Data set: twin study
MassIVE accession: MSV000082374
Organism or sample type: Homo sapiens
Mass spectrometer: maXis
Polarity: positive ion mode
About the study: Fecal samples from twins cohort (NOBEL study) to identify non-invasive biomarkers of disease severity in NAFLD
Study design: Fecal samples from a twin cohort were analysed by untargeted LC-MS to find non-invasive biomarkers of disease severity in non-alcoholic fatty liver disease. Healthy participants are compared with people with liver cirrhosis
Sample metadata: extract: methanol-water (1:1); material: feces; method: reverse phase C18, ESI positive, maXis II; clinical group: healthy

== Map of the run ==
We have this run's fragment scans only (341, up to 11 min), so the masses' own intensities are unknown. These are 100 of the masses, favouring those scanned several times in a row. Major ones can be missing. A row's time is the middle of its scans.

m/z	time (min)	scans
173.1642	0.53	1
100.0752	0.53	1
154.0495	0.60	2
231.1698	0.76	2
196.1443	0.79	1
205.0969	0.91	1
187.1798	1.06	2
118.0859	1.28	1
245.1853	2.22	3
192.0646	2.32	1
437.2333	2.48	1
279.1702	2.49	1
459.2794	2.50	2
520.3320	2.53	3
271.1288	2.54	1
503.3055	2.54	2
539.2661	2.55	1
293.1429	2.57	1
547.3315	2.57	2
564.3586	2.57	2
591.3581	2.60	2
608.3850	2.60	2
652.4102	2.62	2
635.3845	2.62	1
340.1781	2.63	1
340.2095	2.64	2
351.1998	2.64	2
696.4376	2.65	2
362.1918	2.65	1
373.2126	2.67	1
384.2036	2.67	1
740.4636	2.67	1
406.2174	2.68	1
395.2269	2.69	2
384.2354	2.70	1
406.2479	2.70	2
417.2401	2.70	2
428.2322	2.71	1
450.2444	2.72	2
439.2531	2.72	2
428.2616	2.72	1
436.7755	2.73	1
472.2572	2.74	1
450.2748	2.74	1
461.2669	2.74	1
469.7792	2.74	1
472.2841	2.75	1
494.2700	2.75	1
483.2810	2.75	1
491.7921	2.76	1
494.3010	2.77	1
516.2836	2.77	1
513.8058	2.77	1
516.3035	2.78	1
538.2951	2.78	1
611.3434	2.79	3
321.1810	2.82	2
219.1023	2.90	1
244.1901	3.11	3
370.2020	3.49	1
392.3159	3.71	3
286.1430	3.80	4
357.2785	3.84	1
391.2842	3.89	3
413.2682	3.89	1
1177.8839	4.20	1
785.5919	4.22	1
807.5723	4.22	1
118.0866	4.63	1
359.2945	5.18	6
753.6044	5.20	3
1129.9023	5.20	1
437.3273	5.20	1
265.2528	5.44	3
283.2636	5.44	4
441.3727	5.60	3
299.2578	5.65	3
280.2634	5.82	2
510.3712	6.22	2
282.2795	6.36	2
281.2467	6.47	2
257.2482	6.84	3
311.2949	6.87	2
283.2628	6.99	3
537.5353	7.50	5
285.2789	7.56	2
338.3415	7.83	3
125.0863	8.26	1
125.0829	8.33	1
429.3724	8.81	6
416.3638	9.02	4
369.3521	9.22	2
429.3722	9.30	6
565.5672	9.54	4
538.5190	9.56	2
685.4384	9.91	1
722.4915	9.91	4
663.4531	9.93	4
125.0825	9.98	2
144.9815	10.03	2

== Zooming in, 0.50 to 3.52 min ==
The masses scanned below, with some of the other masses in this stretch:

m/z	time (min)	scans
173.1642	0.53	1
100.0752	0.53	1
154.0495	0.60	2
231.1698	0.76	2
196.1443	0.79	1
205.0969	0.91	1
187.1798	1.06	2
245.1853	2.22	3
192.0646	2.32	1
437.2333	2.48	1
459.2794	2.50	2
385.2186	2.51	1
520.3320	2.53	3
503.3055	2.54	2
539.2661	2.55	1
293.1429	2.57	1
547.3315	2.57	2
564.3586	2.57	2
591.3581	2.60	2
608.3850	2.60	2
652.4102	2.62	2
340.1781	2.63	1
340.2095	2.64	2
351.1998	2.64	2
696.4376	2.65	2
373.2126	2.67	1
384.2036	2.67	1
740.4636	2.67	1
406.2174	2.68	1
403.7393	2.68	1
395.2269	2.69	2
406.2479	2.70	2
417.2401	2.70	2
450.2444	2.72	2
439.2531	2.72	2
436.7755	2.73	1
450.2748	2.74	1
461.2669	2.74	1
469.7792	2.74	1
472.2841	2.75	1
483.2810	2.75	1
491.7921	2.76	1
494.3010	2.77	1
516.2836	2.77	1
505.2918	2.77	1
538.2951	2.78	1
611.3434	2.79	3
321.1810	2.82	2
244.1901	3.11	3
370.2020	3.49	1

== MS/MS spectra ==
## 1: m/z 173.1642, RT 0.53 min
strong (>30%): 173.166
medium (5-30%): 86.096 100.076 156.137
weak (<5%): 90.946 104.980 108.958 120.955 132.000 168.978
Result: Ion C9H21N2O+, likely [M+H]+ of C9H20N2O; structure open.
Assigned peaks:
  86.096: C5H12N+ (loss of C4H9NO)
  100.076: C5H10NO+ (loss of C4H11N)
  156.137: C9H18NO+ (loss of NH3)
  173.166: C9H21N2O+ (precursor)

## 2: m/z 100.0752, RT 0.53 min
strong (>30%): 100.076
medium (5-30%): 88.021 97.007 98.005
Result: Ion formula probably C5H10NO+.

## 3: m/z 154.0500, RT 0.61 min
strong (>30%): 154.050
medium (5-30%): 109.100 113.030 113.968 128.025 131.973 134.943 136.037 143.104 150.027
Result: Ion formula probably C7H8NO3+.

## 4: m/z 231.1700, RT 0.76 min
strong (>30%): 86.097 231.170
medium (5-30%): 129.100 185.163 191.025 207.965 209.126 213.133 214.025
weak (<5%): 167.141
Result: Ion C11H23N2O3+, likely [M+H]+ of C11H22N2O3; structure open. Likely class: Carboxylic acids and derivatives. A better scan would help confirm this.
Assigned peaks:
  86.097: C5H12N+
  185.163: C10H21N2O+ (loss of CH2O2)
  231.170: C11H23N2O3+ (precursor)

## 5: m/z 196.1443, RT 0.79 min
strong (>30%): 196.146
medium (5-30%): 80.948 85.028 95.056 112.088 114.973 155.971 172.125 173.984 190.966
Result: No confident match or formula.

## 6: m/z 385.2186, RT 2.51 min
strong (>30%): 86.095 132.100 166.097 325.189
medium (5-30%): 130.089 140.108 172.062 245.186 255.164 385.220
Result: Not annotated.

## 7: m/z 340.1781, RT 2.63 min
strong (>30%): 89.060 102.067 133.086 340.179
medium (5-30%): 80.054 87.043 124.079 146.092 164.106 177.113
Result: Low-mass fragments fit 133.086 C6H13O3+, 89.060 C4H9O2+, 87.043 C4H7O2+.

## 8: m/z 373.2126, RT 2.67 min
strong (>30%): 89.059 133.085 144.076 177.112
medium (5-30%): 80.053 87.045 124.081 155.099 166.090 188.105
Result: Likely magnesium adduct ion: MgC11H33N4O8+.

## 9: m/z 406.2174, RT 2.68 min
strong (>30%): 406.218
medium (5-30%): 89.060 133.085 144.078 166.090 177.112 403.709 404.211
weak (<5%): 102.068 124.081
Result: Low-mass fragments fit 89.060 C4H9O2+.

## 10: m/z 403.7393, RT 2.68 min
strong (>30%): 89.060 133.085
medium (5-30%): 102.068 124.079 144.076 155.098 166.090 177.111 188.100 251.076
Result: Low-mass fragments fit 144.076 C5H10N3O2+, 89.060 C4H9O2+.

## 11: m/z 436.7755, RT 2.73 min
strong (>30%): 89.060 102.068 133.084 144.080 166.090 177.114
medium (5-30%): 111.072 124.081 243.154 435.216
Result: Low-mass fragments fit 144.080 C10H10N+, 89.060 C4H9O2+.

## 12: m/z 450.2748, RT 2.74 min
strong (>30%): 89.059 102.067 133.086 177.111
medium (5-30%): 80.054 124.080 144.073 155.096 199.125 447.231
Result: Low-mass fragments fit 133.086 C6H13O3+, 89.059 C4H9O2+.

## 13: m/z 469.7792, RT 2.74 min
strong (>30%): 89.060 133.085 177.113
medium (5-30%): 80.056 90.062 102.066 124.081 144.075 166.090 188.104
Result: Low-mass fragments fit 89.060 C4H9O2+.

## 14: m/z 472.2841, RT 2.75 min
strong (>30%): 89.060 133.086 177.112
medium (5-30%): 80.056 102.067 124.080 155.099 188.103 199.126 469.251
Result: Low-mass fragments fit 133.086 C6H13O3+, 89.060 C4H9O2+.

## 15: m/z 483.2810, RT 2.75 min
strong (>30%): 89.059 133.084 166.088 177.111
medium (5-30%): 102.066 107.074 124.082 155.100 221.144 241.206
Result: Low-mass fragments fit 89.059 C4H9O2+.

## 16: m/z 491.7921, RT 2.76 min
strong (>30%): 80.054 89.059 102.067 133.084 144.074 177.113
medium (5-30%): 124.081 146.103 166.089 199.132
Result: Low-mass fragments fit 89.059 C4H9O2+.

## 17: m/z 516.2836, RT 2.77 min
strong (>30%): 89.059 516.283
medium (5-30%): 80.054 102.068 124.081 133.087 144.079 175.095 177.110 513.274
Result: Low-mass fragments fit 89.059 C4H9O2+.

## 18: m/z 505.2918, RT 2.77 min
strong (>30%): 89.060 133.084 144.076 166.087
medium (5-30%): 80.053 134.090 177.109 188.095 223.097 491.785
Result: Low-mass fragments fit 89.060 C4H9O2+.

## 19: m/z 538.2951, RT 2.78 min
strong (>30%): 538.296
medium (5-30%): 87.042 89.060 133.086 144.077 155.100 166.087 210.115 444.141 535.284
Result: Low-mass fragments fit 133.086 C6H13O3+, 89.060 C4H9O2+.

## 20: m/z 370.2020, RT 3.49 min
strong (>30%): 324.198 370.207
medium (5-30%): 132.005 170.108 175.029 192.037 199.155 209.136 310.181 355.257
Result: Losses from the precursor: C2H4O2 to 310.181.

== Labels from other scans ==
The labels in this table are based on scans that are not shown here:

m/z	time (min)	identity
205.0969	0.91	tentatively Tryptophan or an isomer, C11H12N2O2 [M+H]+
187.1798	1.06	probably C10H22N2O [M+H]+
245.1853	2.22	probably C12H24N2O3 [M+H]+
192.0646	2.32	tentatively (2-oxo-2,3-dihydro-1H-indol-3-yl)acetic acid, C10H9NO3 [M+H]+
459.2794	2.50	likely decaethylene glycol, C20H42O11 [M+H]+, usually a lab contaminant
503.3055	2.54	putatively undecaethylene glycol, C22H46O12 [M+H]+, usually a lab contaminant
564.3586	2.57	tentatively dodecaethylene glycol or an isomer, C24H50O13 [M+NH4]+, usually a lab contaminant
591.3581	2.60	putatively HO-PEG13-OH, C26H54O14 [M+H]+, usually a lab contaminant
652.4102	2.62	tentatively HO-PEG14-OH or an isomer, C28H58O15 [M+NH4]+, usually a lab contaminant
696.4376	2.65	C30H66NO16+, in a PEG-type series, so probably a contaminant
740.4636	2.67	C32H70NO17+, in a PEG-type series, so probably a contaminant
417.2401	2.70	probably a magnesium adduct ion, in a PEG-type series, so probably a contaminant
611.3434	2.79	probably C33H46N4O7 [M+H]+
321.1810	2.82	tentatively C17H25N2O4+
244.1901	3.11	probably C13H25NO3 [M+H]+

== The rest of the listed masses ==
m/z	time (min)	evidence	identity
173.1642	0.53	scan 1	probably C9H20N2O [M+H]+
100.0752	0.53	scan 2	tentatively C5H10NO+
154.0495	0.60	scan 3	tentatively C7H8NO3+
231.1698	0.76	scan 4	probably C11H22N2O3 [M+H]+
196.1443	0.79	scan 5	not assigned
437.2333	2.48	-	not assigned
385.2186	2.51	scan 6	not assigned
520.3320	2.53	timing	probably [M+NH4]+ of the molecule that gives 503.3055 (putatively undecaethylene glycol), usually a lab contaminant
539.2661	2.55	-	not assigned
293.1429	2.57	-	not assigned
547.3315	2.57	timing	probably [M+H]+ of the molecule that gives 564.3586 (tentatively dodecaethylene glycol or an isomer), usually a lab contaminant
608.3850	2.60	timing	probably [M+NH4]+ of the molecule that gives 591.3581 (putatively HO-PEG13-OH), usually a lab contaminant
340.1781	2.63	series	probably a PEG-type polymer or detergent, one of a series with steps of C2H4O
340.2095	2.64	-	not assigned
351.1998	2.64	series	probably a PEG-type polymer or detergent, one of a series with steps of C2H4O
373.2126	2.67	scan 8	probably a magnesium adduct ion, in a PEG-type series, so probably a contaminant
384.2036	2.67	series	probably a PEG-type polymer or detergent, one of a series with steps of C2H4O
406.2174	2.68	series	probably a PEG-type polymer or detergent, one of a series with steps of C2H4O
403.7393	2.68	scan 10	not assigned
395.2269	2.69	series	probably a PEG-type polymer or detergent, one of a series with steps of C2H4O
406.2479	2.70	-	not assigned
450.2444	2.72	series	probably a PEG-type polymer or detergent, one of a series with steps of C2H4O
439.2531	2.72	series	probably a PEG-type polymer or detergent, one of a series with steps of C2H4O
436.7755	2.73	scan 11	not assigned
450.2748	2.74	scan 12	not assigned
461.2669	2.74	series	probably a PEG-type polymer or detergent, one of a series with steps of C2H4O
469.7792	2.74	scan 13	not assigned
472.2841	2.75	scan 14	not assigned
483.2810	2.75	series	probably a PEG-type polymer or detergent, one of a series with steps of C2H4O
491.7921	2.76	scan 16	not assigned
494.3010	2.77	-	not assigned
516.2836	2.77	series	probably a PEG-type polymer or detergent, one of a series with steps of C2H4O
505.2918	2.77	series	probably a PEG-type polymer or detergent, one of a series with steps of C2H4O
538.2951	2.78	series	probably a PEG-type polymer or detergent, one of a series with steps of C2H4O
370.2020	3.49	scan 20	not assigned

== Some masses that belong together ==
- At 2.54 min, 2 masses probably come from one molecule, putatively undecaethylene glycol (C22H46O12), usually a lab contaminant: 503.3055 [M+H]+ and 520.3320 [M+NH4]+.
- At 2.57 min, 2 masses probably come from one molecule, tentatively dodecaethylene glycol or an isomer (C24H50O13), usually a lab contaminant: 564.3586 [M+NH4]+ and 547.3315 [M+H]+.
- At 2.60 min, 2 masses probably come from one molecule, putatively HO-PEG13-OH (C26H54O14), usually a lab contaminant: 591.3581 [M+H]+ and 608.3850 [M+NH4]+.